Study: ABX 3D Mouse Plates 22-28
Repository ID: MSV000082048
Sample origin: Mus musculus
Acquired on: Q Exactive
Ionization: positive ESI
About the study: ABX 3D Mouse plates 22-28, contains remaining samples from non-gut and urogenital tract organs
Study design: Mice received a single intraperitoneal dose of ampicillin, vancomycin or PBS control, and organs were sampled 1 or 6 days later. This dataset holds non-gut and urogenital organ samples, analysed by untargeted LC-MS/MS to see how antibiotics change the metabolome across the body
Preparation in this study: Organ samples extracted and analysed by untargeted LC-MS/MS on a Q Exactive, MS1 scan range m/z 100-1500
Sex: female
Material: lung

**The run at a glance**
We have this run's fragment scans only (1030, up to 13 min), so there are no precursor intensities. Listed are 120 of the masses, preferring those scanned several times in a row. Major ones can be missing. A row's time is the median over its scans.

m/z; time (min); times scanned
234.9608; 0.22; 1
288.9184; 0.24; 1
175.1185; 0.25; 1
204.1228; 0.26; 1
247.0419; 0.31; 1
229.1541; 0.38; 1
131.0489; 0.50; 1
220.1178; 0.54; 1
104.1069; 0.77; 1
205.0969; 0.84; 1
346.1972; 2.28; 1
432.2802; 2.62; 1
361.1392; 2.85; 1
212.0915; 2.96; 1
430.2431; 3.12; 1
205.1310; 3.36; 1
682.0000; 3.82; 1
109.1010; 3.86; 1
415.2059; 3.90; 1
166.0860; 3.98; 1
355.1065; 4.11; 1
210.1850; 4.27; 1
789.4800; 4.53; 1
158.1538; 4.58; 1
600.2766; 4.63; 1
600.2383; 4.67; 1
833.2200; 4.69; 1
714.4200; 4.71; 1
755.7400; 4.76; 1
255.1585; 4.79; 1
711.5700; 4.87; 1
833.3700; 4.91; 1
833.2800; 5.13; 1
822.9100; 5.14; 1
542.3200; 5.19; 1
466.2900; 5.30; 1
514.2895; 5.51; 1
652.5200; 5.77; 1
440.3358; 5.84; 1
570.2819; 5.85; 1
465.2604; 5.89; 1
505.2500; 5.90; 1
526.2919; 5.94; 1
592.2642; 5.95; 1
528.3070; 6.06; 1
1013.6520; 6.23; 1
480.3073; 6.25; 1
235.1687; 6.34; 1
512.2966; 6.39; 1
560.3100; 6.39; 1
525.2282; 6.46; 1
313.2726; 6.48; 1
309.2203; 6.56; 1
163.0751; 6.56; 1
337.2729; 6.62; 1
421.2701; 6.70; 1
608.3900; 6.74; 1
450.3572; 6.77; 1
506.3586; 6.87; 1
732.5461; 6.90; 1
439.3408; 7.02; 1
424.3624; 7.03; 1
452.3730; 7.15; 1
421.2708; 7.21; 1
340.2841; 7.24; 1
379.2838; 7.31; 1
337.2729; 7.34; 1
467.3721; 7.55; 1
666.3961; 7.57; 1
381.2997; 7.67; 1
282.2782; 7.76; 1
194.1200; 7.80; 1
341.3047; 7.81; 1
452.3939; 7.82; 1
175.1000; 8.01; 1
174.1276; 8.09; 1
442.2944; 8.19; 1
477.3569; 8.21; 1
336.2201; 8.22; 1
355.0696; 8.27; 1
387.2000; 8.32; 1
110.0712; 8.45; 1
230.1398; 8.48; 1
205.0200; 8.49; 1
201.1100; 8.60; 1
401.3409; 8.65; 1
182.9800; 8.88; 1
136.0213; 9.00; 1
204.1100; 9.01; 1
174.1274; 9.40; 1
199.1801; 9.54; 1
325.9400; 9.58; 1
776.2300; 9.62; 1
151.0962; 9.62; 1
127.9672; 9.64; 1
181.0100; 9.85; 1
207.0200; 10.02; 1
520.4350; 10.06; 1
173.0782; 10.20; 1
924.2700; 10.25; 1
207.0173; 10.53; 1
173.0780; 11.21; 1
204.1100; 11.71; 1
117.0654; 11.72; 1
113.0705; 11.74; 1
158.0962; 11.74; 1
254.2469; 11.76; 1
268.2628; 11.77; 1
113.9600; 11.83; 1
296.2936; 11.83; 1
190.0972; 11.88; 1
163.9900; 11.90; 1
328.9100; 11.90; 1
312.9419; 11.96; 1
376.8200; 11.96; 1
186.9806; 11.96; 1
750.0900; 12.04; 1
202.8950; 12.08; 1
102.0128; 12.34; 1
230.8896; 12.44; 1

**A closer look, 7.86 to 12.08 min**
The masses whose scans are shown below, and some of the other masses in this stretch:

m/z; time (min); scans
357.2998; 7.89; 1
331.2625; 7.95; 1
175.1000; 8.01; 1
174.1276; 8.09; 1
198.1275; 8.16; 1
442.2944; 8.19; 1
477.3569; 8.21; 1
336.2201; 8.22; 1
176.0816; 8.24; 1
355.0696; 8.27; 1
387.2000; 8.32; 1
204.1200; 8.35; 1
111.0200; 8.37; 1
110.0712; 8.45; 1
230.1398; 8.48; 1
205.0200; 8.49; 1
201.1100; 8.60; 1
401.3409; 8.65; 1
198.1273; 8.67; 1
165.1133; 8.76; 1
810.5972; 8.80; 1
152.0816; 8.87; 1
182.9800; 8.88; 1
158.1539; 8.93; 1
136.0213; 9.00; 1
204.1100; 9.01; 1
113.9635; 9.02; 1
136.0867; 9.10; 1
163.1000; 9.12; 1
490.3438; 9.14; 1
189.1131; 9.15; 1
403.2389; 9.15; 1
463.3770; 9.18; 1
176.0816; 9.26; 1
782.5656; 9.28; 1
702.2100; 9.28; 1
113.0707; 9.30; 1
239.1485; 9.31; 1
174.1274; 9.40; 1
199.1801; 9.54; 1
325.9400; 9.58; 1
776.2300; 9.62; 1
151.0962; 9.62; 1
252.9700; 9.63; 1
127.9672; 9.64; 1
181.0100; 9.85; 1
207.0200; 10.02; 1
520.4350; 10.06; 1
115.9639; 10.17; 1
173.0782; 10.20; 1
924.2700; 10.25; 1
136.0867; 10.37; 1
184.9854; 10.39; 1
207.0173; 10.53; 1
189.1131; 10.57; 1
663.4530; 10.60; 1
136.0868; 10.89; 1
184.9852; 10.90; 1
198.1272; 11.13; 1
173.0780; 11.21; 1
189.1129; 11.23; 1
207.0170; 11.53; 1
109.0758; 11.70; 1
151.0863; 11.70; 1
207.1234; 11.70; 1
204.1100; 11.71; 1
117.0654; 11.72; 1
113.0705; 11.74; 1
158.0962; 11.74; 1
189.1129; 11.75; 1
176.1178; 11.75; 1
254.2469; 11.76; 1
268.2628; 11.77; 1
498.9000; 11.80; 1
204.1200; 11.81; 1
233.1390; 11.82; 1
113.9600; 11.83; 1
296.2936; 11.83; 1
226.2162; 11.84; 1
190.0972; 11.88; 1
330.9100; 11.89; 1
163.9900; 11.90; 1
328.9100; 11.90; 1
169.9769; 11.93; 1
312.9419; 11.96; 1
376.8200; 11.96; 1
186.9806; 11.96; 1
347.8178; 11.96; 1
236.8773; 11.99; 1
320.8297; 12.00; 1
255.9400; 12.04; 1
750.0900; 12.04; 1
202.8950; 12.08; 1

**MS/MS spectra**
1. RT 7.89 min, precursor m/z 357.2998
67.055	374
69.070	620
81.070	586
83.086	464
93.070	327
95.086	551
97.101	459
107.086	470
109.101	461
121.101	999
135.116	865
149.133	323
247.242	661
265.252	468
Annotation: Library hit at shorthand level: MG 18:1 | C21H40O4 | [M+H]+.
Peak formulas, by exact mass:
265.252 C18H33O+ loss of C3H8O3
247.242 C18H31+
149.133 C11H17+
135.116 C10H15+
121.101 C9H13+
109.101 C8H13+
107.086 C8H11+
97.101 C7H13+
95.086 C7H11+
93.070 C7H9+
83.086 C6H11+
81.070 C6H9+
69.070 C5H9+
67.055 C5H7+

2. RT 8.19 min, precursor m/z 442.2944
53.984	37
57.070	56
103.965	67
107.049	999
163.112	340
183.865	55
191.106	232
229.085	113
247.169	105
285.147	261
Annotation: C27H40NO4+; most likely C27H36O4 as [M+NH4]+. No structure assigned.
Peak formulas, by exact mass:
247.169 C16H23O2+
229.085 C14H13O3+
191.106 C12H15O2+
163.112 C11H15O+
107.049 C7H7O+
57.070 C4H9+

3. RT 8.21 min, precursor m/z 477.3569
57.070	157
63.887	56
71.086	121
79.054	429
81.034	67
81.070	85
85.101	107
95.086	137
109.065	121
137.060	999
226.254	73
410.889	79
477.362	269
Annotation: The ion is best explained as C29H49O5+.
Peak formulas, by exact mass:
477.362 C29H49O5+ (precursor)
137.060 C8H9O2+
109.065 C7H9O+
95.086 C7H11+
85.101 C6H13+
81.070 C6H9+
81.034 C5H5O+
79.054 C6H7+
71.086 C5H11+
57.070 C4H9+

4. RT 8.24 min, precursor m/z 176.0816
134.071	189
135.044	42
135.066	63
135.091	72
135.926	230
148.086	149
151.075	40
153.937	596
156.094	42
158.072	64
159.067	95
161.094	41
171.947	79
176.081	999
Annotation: Best ion formula, uncertain: C9H10N3O+.

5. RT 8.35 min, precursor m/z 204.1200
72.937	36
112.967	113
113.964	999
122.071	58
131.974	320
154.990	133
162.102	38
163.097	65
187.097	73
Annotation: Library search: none. Formula: undetermined. Small ions: 122.071 C6H8N3+.

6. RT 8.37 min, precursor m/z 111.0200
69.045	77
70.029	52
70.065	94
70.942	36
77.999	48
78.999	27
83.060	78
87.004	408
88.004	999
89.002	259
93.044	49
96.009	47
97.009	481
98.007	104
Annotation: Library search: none. Formula: undetermined.

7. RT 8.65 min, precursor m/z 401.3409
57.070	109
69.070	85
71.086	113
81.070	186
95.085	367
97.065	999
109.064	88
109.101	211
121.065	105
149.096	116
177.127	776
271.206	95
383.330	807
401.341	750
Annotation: Tentative: 7-alpha-hydroxy-4-cholesten-3-one (C27H44O2, [M+H]+), CC(C)CCCC(C)C1CCC2C3C(O)CC4=CC(=O)CCC4(C)C3CCC12C, or a close isomer. Ambiguous: 7alpha-Hydroxy-4-cholesten-3-one (CC(C)CCCC(C)C1CCC2C3C(O)C=C4CC(=O)CCC4(C)C3CCC12C) fits too.
Peak formulas, by exact mass:
401.341 C27H45O2+ (precursor)
383.330 C27H43O+ loss of H2O
271.206 C19H27O+
177.127 C12H17O+
149.096 C10H13O+
121.065 C8H9O+
109.101 C8H13+
97.065 C6H9O+
95.085 C7H11+
81.070 C6H9+
71.086 C5H11+

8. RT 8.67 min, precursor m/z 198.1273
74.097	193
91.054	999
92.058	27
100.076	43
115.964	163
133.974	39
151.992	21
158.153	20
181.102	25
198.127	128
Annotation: Composition C14H16N+; not identified further.
Peak formulas, by exact mass:
198.127 C14H16N+ (precursor)
91.054 C7H7+

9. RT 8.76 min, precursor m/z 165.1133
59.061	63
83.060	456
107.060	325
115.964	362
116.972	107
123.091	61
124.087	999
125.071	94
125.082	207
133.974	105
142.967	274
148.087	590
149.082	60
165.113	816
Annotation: Composition C8H13N4+; not identified further.
Peak formulas, by exact mass:
165.113 C8H13N4+ (precursor)
149.082 C7H9N4+ loss of CH4
148.087 C8H10N3+ loss of NH3
125.082 C5H9N4+ loss of C3H4
124.087 C6H10N3+ loss of C2H3N
123.091 C7H11N2+ loss of CH2N2
107.060 C6H7N2+ loss of C2H6N2
83.060 C4H7N2+ loss of C4H6N2
59.061 C2H7N2+

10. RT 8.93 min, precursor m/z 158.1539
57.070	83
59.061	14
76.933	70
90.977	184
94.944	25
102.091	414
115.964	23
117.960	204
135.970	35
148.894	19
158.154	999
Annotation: C9H20NO+; most likely C9H19NO as [M+H]+. No structure assigned.
Peak formulas, by exact mass:
158.154 C9H20NO+ (precursor)
102.091 C5H12NO+ loss of C4H8
57.070 C4H9+

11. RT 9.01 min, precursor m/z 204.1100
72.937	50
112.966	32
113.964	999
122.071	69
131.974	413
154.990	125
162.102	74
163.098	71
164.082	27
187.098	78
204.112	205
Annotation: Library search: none. Formula: undetermined. Small ions: 163.098 C8H11N4+, 162.102 C9H12N3+, 122.071 C6H8N3+.

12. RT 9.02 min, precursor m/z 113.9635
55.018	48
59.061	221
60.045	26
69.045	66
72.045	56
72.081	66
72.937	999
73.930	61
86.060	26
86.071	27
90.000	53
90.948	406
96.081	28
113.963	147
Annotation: Probably not a sample metabolite as such: iron adduct ion, FeC2H4NO+.

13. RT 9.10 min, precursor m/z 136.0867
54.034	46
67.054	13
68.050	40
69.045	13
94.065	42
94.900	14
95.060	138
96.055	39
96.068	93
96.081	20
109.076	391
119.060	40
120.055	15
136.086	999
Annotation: Composition C7H10N3+; not identified further.
Peak formulas, by exact mass:
136.086 C7H10N3+ (precursor)
119.060 C7H7N2+ loss of NH3
109.076 C6H9N2+ loss of HCN
96.081 C6H10N+ loss of CN2
96.055 C4H6N3+ loss of C3H4
95.060 C5H7N2+ loss of C2H3N
94.065 C6H8N+ loss of CH2N2
68.050 C4H6N+ loss of C3H4N2
54.034 C3H4N+ loss of C4H6N2

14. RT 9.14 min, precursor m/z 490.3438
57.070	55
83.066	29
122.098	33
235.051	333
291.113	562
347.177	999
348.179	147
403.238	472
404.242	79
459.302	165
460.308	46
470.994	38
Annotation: Composition C29H49NO3P+; not identified further. This ion alone may not settle the call.
Peak formulas, by exact mass:
459.302 C28H44O3P+ loss of CH5N
403.238 C24H36O3P+ loss of C5H13N
347.177 C20H28O3P+
291.113 C16H20O3P+
235.051 C12H12O3P+
57.070 C4H9+

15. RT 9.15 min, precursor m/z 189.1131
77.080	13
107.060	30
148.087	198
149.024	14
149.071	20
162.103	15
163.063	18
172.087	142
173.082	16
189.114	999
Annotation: Composition C10H13N4+; not identified further.
Peak formulas, by exact mass:
189.114 C10H13N4+ (precursor)
173.082 C9H9N4+ loss of CH4
172.087 C10H10N3+ loss of NH3
162.103 C9H12N3+ loss of HCN
148.087 C8H10N3+ loss of C2H3N
107.060 C6H7N2+ loss of C4H6N2

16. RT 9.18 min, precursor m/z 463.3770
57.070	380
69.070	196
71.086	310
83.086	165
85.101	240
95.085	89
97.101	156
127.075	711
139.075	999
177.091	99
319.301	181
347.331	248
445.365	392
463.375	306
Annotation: Composition C29H51O4+; not identified further.
Peak formulas, by exact mass:
463.375 C29H51O4+ (precursor)
347.331 C24H43O+
177.091 C11H13O2+
139.075 C8H11O2+
127.075 C7H11O2+
97.101 C7H13+
95.085 C7H11+
85.101 C6H13+
83.086 C6H11+
71.086 C5H11+
69.070 C5H9+
57.070 C4H9+
Chance of each structure for C29H50O4 [M+H]+:
CC1=C(C)C(=O)C2(CCC(C)(O)CCCC(C)CCCC(C)CCCC(C)C)OC2(C)C1=O, p=0.13
Alpha-Tocospiro A, CC(=O)C1(O)C(C)=C(C)C(=O)C12CCC(C)(CCCC(C)CCCC(C)CCCC(C)C)O2, p=0.13
CC1=C(CCC(C)(O)CCCC(C)CCCC(C)CCCC(C)C)C(=O)C2(C)OC2(C)C1=O, p=0.10
CC1=C2CCC(C)(CCCC(C)CCCC(C)CCCC(C)C)OC23OC3(C)C(C)(O)C1=O, p=0.08
CC1=C(C)C(=O)C2(C)OC(C)(CCCC(C)CCCC(C)CCCC(C)C)CCC2(O)C1=O, p=0.07
other, p=0.49

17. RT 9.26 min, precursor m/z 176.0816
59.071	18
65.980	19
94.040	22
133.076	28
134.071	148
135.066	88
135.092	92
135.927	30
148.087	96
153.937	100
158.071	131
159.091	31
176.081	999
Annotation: C9H10N3O+; most likely C9H9N3O as [M+H]+. No structure assigned.
Peak formulas, by exact mass:
176.081 C9H10N3O+ (precursor)
158.071 C9H8N3+ loss of H2O
148.087 C8H10N3+ loss of CO
134.071 C7H8N3+ loss of C2H2O
133.076 C8H9N2+ loss of HNCO
94.040 C4H4N3+ loss of C5H6O

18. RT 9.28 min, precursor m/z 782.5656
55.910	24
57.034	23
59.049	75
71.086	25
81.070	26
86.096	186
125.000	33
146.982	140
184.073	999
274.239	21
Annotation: Composition C42H82NNaO8P+; not identified further.
Peak formulas, by exact mass:
146.982 C2H5NaO4P+
86.096 C5H12N+
59.049 C3H7O+

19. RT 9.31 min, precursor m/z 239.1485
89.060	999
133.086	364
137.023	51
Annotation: [M+H]+ of C10H22O6; best candidate, uncertain: pentaethylene glycol, OCCOCCOCCOCCOCCO.
Peak formulas, by exact mass:
133.086 C6H13O3+
89.060 C4H9O2+
Chance of each structure for C10H22O6 [M+H]+:
pentaethylene glycol, OCCOCCOCCOCCOCCO, p=0.65
COCC(O)COCCOCCOCCO, p=0.03
other, p=0.32

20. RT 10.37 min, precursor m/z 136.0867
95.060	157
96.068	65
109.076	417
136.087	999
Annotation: Composition C7H10N3+; not identified further.
Peak formulas, by exact mass:
136.087 C7H10N3+ (precursor)
109.076 C6H9N2+ loss of HCN
95.060 C5H7N2+ loss of C2H3N

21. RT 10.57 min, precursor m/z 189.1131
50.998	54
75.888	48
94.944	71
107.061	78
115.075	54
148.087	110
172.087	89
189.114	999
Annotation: Composition C10H13N4+; not identified further.
Peak formulas, by exact mass:
189.114 C10H13N4+ (precursor)
172.087 C10H10N3+ loss of NH3
148.087 C8H10N3+ loss of C2H3N
107.061 C6H7N2+ loss of C4H6N2

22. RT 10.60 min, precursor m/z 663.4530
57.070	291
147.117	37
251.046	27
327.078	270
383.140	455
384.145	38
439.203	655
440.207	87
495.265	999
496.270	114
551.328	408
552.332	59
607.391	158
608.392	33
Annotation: Composition C42H64O4P+; not identified further.
Peak formulas, by exact mass:
607.391 C38H56O4P+ loss of C4H8
551.328 C34H48O4P+
495.265 C30H40O4P+
439.203 C26H32O4P+
383.140 C22H24O4P+
327.078 C18H16O4P+
57.070 C4H9+

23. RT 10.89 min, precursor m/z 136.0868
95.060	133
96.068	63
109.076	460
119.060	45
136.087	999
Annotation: Composition C7H10N3+; not identified further.
Peak formulas, by exact mass:
136.087 C7H10N3+ (precursor)
119.060 C7H7N2+ loss of NH3
109.076 C6H9N2+ loss of HCN
95.060 C5H7N2+ loss of C2H3N

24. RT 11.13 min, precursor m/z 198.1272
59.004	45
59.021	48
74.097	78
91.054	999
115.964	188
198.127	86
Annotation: Composition C14H16N+; not identified further.
Peak formulas, by exact mass:
198.127 C14H16N+ (precursor)
91.054 C7H7+

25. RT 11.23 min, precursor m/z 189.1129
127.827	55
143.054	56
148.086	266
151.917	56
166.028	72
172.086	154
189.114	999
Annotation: Composition C10H13N4+; not identified further.
Peak formulas, by exact mass:
189.114 C10H13N4+ (precursor)
172.086 C10H10N3+ loss of NH3
148.086 C8H10N3+ loss of C2H3N

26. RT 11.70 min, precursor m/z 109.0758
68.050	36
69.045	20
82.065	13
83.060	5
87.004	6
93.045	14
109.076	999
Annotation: Composition C6H9N2+; not identified further.
Peak formulas, by exact mass:
109.076 C6H9N2+ (precursor)
93.045 C5H5N2+ loss of CH4
83.060 C4H7N2+ loss of C2H2
82.065 C5H8N+ loss of HCN
69.045 C3H5N2+ loss of C3H4
68.050 C4H6N+ loss of C2H3N

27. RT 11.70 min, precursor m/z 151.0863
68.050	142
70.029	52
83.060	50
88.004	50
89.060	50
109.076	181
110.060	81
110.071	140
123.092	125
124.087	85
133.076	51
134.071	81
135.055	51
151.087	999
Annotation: Composition C8H11N2O+; not identified further.
Peak formulas, by exact mass:
151.087 C8H11N2O+ (precursor)
135.055 C7H7N2O+ loss of CH4
133.076 C8H9N2+ loss of H2O
123.092 C7H11N2+ loss of CO
110.060 C6H8NO+ loss of C2H3N
109.076 C6H9N2+ loss of C2H2O
83.060 C4H7N2+ loss of C4H4O
70.029 C3H4NO+ loss of C5H7N
68.050 C4H6N+ loss of C4H5NO

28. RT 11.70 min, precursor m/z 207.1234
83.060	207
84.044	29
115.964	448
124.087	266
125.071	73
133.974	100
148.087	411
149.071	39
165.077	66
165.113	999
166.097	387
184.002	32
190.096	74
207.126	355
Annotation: Composition C10H15N4O+; not identified further.
Peak formulas, by exact mass:
207.126 C10H15N4O+ (precursor)
190.096 C10H12N3O+ loss of NH3
166.097 C8H12N3O+ loss of C2H3N
165.113 C8H13N4+ loss of C2H2O
165.077 C7H9N4O+ loss of C3H6
148.087 C8H10N3+ loss of C2H5NO
125.071 C6H9N2O+ loss of C4H6N2
124.087 C6H10N3+ loss of C4H5NO
83.060 C4H7N2+

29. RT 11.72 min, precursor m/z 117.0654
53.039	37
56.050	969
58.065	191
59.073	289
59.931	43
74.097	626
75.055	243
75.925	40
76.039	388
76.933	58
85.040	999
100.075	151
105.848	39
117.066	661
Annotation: Composition C4H9N2O2+; not identified further.
Peak formulas, by exact mass:
117.066 C4H9N2O2+ (precursor)
85.040 C3H5N2O+ loss of CH4O
76.039 C2H6NO2+ loss of C2H3N
75.055 C2H7N2O+ loss of C2H2O
58.065 C3H8N+ loss of CHNO2
56.050 C3H6N+ loss of CH3NO2

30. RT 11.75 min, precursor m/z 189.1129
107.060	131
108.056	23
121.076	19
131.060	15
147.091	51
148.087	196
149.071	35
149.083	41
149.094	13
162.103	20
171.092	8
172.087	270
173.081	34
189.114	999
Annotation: Composition C10H13N4+; not identified further. Possibly formed in the source.
Peak formulas, by exact mass:
189.114 C10H13N4+ (precursor)
173.081 C9H9N4+ loss of CH4
172.087 C10H10N3+ loss of NH3
162.103 C9H12N3+ loss of HCN
149.083 C7H9N4+ loss of C3H4
148.087 C8H10N3+ loss of C2H3N
147.091 C9H11N2+ loss of CH2N2
131.060 C8H7N2+ loss of C2H6N2
121.076 C7H9N2+ loss of C3H4N2
108.056 C5H6N3+ loss of C5H7N
107.060 C6H7N2+ loss of C4H6N2

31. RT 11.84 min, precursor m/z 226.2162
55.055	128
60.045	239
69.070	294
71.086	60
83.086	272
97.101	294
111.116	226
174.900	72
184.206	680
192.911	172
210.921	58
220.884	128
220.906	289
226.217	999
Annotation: Composition C14H28NO+; not identified further.
Peak formulas, by exact mass:
226.217 C14H28NO+ (precursor)
184.206 C12H26N+ loss of C2H2O
111.116 C8H15+
97.101 C7H13+
83.086 C6H11+
71.086 C5H11+
69.070 C5H9+
60.045 C2H6NO+
55.055 C4H7+

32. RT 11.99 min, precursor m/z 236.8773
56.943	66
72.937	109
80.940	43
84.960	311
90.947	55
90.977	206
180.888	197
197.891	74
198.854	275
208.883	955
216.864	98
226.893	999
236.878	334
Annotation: Likely inorganic or metal-containing ion.

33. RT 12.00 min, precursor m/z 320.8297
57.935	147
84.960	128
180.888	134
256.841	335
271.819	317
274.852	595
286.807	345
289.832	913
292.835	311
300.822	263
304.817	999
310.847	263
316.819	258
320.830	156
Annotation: Likely inorganic or metal-containing ion.

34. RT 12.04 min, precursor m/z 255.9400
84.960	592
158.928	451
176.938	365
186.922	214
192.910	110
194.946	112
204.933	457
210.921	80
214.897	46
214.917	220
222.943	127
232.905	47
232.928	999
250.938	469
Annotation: Likely inorganic or metal-containing ion.

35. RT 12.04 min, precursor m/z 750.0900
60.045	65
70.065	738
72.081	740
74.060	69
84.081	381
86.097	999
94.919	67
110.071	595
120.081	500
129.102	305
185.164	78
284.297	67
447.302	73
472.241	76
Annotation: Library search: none. Formula: undetermined. Small ions: 129.102 C6H13N2O+, 120.081 C8H10N+, 110.071 C5H8N3+, 86.097 C5H12N+, 84.081 C5H10N+, 74.060 C3H8NO+, 72.081 C4H10N+, 70.065 C4H8N+, 60.045 C2H6NO+. Possible markers: 120.081 (phenylalanine immonium), 110.071 (histidine immonium), 86.097 (leucine or isoleucine immonium).

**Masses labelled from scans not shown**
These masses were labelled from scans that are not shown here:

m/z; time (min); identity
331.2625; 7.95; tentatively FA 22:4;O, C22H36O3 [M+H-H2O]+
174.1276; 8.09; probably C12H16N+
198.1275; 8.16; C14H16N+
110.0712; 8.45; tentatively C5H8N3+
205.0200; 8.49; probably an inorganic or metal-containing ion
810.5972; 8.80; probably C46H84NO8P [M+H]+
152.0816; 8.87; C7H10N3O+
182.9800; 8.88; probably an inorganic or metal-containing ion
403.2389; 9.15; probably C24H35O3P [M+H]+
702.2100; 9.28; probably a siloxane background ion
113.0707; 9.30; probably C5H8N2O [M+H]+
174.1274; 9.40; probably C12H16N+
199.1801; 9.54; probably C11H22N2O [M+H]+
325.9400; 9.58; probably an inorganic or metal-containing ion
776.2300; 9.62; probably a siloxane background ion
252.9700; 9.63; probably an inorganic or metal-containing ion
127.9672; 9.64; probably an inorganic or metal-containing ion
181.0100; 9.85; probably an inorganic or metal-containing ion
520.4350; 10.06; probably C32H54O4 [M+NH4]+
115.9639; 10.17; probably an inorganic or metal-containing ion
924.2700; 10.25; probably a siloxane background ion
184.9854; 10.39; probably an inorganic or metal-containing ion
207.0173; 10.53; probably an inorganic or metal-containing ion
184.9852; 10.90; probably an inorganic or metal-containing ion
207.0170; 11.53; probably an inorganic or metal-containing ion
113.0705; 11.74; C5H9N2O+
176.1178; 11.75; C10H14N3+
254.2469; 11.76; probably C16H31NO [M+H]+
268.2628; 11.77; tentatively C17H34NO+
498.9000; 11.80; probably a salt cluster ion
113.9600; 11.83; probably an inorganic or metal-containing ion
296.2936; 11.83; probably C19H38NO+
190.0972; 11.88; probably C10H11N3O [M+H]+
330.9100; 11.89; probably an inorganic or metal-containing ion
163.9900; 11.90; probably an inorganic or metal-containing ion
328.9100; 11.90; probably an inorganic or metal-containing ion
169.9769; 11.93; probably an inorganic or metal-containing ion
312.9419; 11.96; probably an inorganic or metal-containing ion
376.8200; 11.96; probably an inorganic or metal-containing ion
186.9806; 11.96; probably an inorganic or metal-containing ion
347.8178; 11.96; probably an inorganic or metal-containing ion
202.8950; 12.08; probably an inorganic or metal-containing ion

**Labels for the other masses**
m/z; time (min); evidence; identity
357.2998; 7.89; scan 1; putatively MG 18:1, C21H40O4 [M+H]+
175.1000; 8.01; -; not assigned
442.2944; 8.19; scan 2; probably C27H36O4 [M+NH4]+
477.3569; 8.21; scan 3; C29H49O5+
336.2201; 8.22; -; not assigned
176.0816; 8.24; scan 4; tentatively C9H10N3O+
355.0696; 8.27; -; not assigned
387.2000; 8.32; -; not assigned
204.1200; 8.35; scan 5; not assigned
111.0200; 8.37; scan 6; not assigned
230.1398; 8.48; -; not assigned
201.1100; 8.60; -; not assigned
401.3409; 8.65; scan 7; tentatively 7-alpha-hydroxy-4-cholesten-3-one or an isomer, C27H44O2 [M+H]+
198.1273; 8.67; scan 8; C14H16N+
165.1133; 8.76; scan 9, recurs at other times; C8H13N4+ (perhaps background, or a peak's tail)
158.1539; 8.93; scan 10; probably C9H19NO [M+H]+
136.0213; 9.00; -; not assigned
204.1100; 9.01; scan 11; not assigned
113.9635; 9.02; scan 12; probably an iron adduct ion
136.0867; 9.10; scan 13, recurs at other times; C7H10N3+ (perhaps background, or a peak's tail)
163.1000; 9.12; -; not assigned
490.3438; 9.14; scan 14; probably C29H49NO3P+
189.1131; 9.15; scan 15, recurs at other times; C10H13N4+ (perhaps background, or a peak's tail)
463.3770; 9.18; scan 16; C29H51O4+
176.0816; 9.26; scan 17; probably C9H9N3O [M+H]+
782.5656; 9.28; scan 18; C42H82NNaO8P+
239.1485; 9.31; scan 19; tentatively pentaethylene glycol, C10H22O6 [M+H]+, usually a lab contaminant
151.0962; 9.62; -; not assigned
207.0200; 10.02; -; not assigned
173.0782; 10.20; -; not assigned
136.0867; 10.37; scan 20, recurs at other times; C7H10N3+ (perhaps background, or a peak's tail)
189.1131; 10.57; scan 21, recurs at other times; C10H13N4+ (perhaps background, or a peak's tail)
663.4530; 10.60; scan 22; C42H64O4P+
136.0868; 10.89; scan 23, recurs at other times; C7H10N3+ (perhaps background, or a peak's tail)
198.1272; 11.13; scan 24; C14H16N+
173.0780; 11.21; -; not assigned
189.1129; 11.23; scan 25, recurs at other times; C10H13N4+ (perhaps background, or a peak's tail)
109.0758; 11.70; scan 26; C6H9N2+
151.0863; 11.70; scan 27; C8H11N2O+
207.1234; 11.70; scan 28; C10H15N4O+
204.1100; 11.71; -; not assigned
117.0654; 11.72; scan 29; C4H9N2O2+
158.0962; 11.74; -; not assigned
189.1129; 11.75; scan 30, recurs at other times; C10H13N4+ (perhaps background, or a peak's tail)
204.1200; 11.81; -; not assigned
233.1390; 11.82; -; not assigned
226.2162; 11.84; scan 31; C14H28NO+
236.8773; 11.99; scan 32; probably an inorganic or metal-containing ion
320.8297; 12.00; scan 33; probably an inorganic or metal-containing ion
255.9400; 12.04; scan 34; probably an inorganic or metal-containing ion
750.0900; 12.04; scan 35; not assigned